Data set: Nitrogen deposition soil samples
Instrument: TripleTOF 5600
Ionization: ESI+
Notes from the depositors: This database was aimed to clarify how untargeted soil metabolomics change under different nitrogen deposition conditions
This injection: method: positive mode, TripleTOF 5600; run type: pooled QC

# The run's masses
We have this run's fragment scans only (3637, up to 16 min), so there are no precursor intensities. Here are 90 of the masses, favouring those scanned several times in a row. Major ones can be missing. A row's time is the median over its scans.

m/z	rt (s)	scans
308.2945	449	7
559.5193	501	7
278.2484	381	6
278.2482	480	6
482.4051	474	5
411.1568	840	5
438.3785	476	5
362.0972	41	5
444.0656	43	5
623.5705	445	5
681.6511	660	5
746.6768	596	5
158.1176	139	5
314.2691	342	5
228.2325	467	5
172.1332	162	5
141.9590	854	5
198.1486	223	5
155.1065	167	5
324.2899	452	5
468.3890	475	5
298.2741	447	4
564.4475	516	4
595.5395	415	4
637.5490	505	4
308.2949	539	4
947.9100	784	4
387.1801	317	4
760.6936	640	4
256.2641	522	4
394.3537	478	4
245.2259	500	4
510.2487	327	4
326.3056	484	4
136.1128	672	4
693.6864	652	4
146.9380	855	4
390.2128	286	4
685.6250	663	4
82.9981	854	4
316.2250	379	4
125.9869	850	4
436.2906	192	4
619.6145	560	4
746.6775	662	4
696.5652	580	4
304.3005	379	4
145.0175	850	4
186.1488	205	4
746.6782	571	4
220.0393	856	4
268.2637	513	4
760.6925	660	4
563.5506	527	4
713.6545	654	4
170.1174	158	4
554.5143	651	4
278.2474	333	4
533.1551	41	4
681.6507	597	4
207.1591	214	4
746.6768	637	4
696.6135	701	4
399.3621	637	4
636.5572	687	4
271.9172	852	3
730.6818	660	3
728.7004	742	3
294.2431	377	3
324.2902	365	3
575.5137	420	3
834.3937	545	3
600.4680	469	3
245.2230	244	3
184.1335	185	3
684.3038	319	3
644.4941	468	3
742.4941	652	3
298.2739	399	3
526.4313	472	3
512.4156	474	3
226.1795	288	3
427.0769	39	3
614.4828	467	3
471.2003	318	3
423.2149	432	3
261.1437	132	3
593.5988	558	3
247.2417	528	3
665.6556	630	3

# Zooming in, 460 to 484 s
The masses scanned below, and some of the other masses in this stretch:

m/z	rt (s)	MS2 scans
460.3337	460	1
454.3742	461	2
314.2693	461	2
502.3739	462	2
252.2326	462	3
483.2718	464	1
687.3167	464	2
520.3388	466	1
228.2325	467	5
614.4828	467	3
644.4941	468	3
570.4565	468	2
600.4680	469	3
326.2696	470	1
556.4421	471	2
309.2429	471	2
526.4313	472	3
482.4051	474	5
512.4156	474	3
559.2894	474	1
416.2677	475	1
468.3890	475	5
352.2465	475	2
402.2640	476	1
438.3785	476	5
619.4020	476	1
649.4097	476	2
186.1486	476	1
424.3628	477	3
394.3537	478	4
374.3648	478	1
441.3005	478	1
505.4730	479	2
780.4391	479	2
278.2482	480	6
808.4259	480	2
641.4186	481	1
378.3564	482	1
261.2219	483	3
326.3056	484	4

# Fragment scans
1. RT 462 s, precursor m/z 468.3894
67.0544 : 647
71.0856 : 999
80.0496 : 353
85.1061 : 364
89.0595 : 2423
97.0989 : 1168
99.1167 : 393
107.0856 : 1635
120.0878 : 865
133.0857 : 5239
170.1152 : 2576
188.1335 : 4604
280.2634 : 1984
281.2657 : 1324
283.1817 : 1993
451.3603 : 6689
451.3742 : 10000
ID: Tentative composition C27H51N2O4+. The selected precursor is its M+1 isotope peak.

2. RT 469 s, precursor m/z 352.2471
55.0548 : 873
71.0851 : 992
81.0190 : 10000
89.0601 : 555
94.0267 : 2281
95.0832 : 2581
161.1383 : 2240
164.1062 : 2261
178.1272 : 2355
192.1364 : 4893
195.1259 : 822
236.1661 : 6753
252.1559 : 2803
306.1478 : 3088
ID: C18H35NNaO4+; most likely C18H35NO4 as [M+Na]+. No structure assigned. A better scan would help confirm this.
Chance of each structure for C18H35NO4 [M+Na]+: CCCCCCCCC1OOC(CCCCCCCC(N)=O)O1 (in silico), p=0.12; not listed, p=0.88
Assigned peaks: 55.0548: C4H7+; 71.0851: C5H11+; 94.0267: C3H5NNaO+; 164.1062: C10H14NO+; 192.1364: C10H19NNaO+; 252.1559: C12H23NNaO3+

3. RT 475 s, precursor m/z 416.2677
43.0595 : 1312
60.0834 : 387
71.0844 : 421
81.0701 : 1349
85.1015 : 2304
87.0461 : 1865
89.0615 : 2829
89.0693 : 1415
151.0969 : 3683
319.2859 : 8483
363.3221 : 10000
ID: Low-mass fragments fit 85.1015 C6H13+, 81.0701 C6H9+. No confident formula. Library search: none.

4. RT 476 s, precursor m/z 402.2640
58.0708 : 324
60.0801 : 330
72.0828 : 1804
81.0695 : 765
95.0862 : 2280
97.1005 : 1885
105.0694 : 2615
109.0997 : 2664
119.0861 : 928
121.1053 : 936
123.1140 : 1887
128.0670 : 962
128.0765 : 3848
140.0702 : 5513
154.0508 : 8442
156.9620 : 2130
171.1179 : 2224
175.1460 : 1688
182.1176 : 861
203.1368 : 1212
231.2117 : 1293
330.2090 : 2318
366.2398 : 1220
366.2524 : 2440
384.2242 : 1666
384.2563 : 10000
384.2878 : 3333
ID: Tentative composition C24H36NO4+.
Assigned peaks: 81.0695: C6H9+; 95.0862: C7H11+; 97.1005: C7H13+; 105.0694: C8H9+; 119.0861: C9H11+; 140.0702: C7H10NO2+; 154.0508: C7H8NO3+; 171.1179: C13H15+; 182.1176: C10H16NO2+; 231.2117: C17H27+; 330.2090: C20H28NO3+ loss of C4H8O; 384.2563: C24H34NO3+ loss of H2O

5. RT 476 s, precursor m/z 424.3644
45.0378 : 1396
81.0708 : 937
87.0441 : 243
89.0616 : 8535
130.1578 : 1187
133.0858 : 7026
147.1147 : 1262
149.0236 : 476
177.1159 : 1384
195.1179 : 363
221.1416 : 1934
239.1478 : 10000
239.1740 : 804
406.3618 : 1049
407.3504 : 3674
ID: Likely Laureth-5, CCCCCCCCCCCCOCCOCCOCCOCCOCCO or a close isomer (C22H46O6, [M+NH4]+).

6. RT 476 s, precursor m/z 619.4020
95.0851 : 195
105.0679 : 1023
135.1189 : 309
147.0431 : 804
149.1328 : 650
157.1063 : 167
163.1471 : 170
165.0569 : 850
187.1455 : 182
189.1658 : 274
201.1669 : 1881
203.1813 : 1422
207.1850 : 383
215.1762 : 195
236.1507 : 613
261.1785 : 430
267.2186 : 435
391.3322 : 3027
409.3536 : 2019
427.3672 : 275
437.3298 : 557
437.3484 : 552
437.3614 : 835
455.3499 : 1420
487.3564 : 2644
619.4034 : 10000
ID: Tentative composition C39H55O6+.

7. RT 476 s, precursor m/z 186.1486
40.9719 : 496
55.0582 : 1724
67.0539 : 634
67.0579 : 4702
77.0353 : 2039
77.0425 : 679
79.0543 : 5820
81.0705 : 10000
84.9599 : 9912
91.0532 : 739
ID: The ion is C10H20NO2+. Much of the strong signal is not assigned to this ion.

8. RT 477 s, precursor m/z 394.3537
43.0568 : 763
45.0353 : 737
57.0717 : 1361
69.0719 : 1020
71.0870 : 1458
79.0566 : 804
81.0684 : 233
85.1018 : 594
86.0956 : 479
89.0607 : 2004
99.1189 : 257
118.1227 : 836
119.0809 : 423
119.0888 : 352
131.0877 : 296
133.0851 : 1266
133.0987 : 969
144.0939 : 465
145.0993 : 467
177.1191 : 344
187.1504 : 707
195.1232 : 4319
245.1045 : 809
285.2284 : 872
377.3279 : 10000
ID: Tentative composition C21H48NO5+. A better scan would help confirm this.
Chance of each structure for C21H44O5 [M+NH4]+: 2-[2-[2-(2-tridecoxyethoxy)ethoxy]ethoxy]ethanol, CCCCCCCCCCCCCOCCOCCOCCOCCO, p=0.24; 2-[2-[2-[2-(11-methyldodecoxy)ethoxy]ethoxy]ethoxy]ethanol, CC(C)CCCCCCCCCCOCCOCCOCCOCCO, p=0.04; not listed, p=0.72
Assigned peaks: 85.1018: C6H13+; 195.1232: C8H19O5+; 377.3279: C21H45O5+ loss of NH3

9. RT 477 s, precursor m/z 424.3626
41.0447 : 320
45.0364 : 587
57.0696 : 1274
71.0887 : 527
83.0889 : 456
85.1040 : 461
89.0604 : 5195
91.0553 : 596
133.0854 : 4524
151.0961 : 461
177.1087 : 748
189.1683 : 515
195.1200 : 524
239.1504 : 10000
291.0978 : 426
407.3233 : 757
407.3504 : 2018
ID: Tentatively Laureth-5, CCCCCCCCCCCCOCCOCCOCCOCCOCCO or a related isomer (C22H46O6, [M+NH4]+). Class: Organooxygen compounds.
Assigned peaks: 57.0696: C4H9+; 91.0553: C7H7+; 151.0961: C6H15O4+; 239.1504: C10H23O6+

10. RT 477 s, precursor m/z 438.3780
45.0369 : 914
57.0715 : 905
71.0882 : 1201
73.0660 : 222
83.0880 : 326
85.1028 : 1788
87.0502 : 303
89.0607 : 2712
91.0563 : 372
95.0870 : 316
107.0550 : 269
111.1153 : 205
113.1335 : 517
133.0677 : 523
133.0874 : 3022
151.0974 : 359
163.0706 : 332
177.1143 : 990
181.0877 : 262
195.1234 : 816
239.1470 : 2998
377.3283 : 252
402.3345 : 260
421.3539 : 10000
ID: Tentative composition C23H52NO6+. This ion alone may not settle the call.
Assigned peaks: 113.1335: C8H17+; 195.1234: C8H19O5+; 421.3539: C23H49O6+ loss of NH3

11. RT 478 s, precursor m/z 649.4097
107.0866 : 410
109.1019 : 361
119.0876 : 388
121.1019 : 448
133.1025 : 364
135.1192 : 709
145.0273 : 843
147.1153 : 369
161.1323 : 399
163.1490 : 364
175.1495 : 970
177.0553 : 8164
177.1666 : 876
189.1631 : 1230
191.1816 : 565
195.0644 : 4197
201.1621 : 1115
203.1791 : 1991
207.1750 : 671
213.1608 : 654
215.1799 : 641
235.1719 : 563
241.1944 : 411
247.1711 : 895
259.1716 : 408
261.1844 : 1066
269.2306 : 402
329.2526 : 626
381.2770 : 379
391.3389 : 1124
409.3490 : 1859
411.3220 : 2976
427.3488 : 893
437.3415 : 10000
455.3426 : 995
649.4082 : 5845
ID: Tentatively Eucalyptolic acid, COc1cc(C=CC(=O)OC2C(O)CC3(C)C(CCC4(C)C3CC=C3C5CC(C)(C)CCC5(C(=O)O)CCC34C)C2(C)C)ccc1O or a related isomer (C40H56O7, [M+H]+). Class: Prenol lipids.
Assigned peaks: 107.0866: C8H11+; 121.1019: C9H13+; 145.0273: C9H5O2+; 175.1495: C13H19+; 177.0553: C10H9O3+; 189.1631: C14H21+; 195.0644: C10H11O4+; 203.1791: C15H23+; 207.1750: C14H23O+; 215.1799: C16H23+; 241.1944: C18H25+; 247.1711: C16H23O2+; 259.1716: C17H23O2+; 261.1844: C17H25O2+; 391.3389: C29H43+; 409.3490: C29H45O+; 437.3415: C30H45O2+; 649.4082: C40H57O7+ (precursor)

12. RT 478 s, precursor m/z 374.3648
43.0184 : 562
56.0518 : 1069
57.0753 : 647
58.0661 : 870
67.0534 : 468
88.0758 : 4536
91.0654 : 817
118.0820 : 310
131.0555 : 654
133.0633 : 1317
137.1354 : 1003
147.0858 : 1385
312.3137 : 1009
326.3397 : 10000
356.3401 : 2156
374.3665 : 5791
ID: Tentatively N,N-bis(2-hydroxyethyl)octadecan-1-amine oxide, CCCCCCCCCCCCCCCCCC[N+]([O-])(CCO)CCO or a related isomer (C22H47NO3, [M+H]+). Class: Organonitrogen compounds. A better scan would help confirm this.
Assigned peaks: 43.0184: C2H3O+; 58.0661: C3H8N+; 67.0534: C5H7+; 88.0758: C4H10NO+; 326.3397: C21H44NO+ loss of CH4O2; 374.3665: C22H48NO3+ (precursor)

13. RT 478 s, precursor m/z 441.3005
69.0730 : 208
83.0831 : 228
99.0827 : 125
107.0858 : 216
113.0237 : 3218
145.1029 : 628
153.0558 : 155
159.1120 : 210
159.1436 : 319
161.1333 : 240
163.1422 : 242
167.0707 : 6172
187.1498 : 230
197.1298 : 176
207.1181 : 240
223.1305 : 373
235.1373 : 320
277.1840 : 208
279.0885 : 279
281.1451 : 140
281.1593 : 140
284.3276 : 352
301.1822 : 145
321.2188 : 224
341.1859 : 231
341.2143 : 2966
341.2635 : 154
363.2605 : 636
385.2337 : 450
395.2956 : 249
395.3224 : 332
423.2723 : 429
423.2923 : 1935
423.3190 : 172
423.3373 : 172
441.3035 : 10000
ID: Neutral losses: H2O to 423.2923. Low-mass fragments fit 113.0237 C5H5O3+. No confident formula. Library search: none.

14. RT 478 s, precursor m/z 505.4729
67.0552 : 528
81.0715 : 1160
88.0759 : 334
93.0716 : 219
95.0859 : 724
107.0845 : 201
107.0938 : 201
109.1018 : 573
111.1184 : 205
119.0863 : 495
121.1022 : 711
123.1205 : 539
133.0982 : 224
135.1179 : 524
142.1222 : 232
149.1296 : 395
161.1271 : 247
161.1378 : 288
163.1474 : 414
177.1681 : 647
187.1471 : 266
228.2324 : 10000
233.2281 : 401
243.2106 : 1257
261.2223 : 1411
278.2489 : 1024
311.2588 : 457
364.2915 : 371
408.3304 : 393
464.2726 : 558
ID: Tentative composition C32H61N2O2+.
Chance of each structure for C32H57NO2 [M+NH4]+: CCC=CCC=CCC=CCCCCCCCC(=O)NC(=O)CCCCCCCCCCCCC (in silico), p=0.20; not listed, p=0.80
Assigned peaks: 67.0552: C5H7+; 95.0859: C7H11+; 109.1018: C8H13+; 119.0863: C9H11+; 121.1022: C9H13+; 135.1179: C10H15+; 163.1474: C12H19+; 228.2324: C14H30NO+; 233.2281: C17H29+; 243.2106: C18H27+; 261.2223: C18H29O+; 278.2489: C18H32NO+

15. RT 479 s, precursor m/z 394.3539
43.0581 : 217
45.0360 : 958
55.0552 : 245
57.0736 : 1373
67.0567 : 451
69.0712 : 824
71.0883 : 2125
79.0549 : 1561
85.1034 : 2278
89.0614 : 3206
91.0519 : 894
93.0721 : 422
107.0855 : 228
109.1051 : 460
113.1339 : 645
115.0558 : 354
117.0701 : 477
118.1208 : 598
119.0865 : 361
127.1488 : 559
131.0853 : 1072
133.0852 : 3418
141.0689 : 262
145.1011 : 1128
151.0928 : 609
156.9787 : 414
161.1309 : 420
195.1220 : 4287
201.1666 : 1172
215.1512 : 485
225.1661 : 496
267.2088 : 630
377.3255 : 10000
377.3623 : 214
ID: C21H48NO5+; most likely C21H44O5 as [M+NH4]+. No structure assigned. Class: Organooxygen compounds.
Chance of each structure for C21H44O5 [M+NH4]+: 2-[2-[2-(2-tridecoxyethoxy)ethoxy]ethoxy]ethanol, CCCCCCCCCCCCCOCCOCCOCCOCCO, p=0.38; 2-[2-[2-[2-(11-methyldodecoxy)ethoxy]ethoxy]ethoxy]ethanol, CC(C)CCCCCCCCCCOCCOCCOCCOCCO, p=0.06; 2-[2-[2-(2-tridecan-7-yloxyethoxy)ethoxy]ethoxy]ethanol, CCCCCCC(CCCCCC)OCCOCCOCCOCCO, p=0.03; not listed, p=0.53
Assigned peaks: 69.0712: C5H9+; 79.0549: C6H7+; 117.0701: C9H9+; 127.1488: C9H19+; 131.0853: C10H11+; 145.1011: C11H13+; 195.1220: C8H19O5+; 377.3255: C21H45O5+ loss of NH3

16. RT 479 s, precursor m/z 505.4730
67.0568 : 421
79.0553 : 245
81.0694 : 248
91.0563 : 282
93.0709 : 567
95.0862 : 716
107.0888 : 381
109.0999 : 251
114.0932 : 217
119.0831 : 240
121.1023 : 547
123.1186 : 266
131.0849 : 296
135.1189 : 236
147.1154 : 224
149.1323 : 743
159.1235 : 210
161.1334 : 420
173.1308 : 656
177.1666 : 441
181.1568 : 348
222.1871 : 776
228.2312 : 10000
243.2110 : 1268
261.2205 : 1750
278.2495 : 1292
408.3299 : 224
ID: Tentative composition C32H61N2O2+.
Chance of each structure for C32H57NO2 [M+NH4]+: CCC=CCC=CCC=CCCCCCCCC(=O)NC(=O)CCCCCCCCCCCCC (in silico), p=0.20; not listed, p=0.80
Assigned peaks: 93.0709: C7H9+; 95.0862: C7H11+; 121.1023: C9H13+; 149.1323: C11H17+; 161.1334: C12H17+; 222.1871: C14H24NO+; 228.2312: C14H30NO+; 243.2110: C18H27+; 261.2205: C18H29O+; 278.2495: C18H32NO+

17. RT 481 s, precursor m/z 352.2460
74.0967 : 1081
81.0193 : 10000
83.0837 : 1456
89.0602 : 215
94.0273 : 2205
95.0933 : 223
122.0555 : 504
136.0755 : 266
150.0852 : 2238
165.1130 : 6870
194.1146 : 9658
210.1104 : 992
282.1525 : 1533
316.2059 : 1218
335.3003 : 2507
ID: C18H35NNaO4+; most likely C18H35NO4 as [M+Na]+. No structure assigned.
Chance of each structure for C18H35NO4 [M+Na]+: CCCCCCCCC1OOC(CCCCCCCC(N)=O)O1 (in silico), p=0.19; not listed, p=0.81
Assigned peaks: 74.0967: C4H12N+; 94.0273: C3H5NNaO+; 165.1130: C7H17O4+; 194.1146: C9H17NNaO2+; 210.1104: C9H17NNaO3+

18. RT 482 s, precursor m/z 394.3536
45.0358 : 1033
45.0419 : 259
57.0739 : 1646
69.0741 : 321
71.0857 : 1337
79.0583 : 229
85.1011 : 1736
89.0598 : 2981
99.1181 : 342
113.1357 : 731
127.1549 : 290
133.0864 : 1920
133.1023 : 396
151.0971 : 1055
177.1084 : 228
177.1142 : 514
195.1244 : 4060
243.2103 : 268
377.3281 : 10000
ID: C21H48NO5+; most likely C21H44O5 as [M+NH4]+. No structure assigned. Class: Organooxygen compounds.
Chance of each structure for C21H44O5 [M+NH4]+: 2-[2-[2-(2-tridecoxyethoxy)ethoxy]ethoxy]ethanol, CCCCCCCCCCCCCOCCOCCOCCOCCO, p=0.25; 2-[2-[2-[2-(11-methyldodecoxy)ethoxy]ethoxy]ethoxy]ethanol, CC(C)CCCCCCCCCCOCCOCCOCCOCCO, p=0.03; not listed, p=0.72
Assigned peaks: 71.0857: C5H11+; 85.1011: C6H13+; 151.0971: C6H15O4+; 195.1244: C8H19O5+; 377.3281: C21H45O5+ loss of NH3

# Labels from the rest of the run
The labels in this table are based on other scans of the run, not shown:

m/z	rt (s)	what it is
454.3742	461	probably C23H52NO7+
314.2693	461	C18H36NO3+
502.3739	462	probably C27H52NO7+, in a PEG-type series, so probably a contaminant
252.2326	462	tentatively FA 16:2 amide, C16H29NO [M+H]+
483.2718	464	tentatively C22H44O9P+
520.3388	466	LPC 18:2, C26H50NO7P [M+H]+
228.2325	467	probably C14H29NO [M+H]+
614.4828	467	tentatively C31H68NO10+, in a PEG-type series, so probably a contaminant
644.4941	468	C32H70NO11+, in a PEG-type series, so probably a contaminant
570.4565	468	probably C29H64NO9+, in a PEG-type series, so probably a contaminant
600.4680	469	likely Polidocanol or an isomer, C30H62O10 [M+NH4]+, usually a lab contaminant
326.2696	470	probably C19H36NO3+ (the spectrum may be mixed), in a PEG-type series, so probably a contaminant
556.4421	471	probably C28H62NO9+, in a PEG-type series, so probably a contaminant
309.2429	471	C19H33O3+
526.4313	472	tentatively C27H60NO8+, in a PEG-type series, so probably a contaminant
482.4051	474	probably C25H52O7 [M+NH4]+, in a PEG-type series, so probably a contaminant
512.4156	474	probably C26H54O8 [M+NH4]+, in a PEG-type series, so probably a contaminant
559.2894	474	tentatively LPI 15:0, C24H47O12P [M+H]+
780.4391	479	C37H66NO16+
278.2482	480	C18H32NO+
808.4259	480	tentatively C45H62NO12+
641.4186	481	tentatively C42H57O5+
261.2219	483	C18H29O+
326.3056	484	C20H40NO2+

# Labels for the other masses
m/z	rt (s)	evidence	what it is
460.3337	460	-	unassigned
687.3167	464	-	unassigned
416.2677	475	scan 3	unassigned
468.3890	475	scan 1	perhaps an isotope peak of C27H51N2O4+, in a PEG-type series, so probably a contaminant
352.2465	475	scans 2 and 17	probably C18H35NO4 [M+Na]+
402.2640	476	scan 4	tentatively C24H36NO4+
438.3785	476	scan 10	tentatively C23H52NO6+, in a PEG-type series, so probably a contaminant
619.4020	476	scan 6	tentatively C39H55O6+
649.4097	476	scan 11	tentatively Eucalyptolic acid or an isomer, C40H56O7 [M+H]+
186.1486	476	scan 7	probably C10H20NO2+ (the spectrum may be mixed)
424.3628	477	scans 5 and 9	likely Laureth-5 or an isomer, C22H46O6 [M+NH4]+, usually a lab contaminant
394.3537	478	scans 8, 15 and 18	probably C21H44O5 [M+NH4]+, in a PEG-type series, so probably a contaminant
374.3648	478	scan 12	tentatively N,N-bis(2-hydroxyethyl)octadecan-1-amine oxide or an isomer, C22H47NO3 [M+H]+, usually a lab contaminant
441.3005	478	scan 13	unassigned
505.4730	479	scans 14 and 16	tentatively C32H61N2O2+
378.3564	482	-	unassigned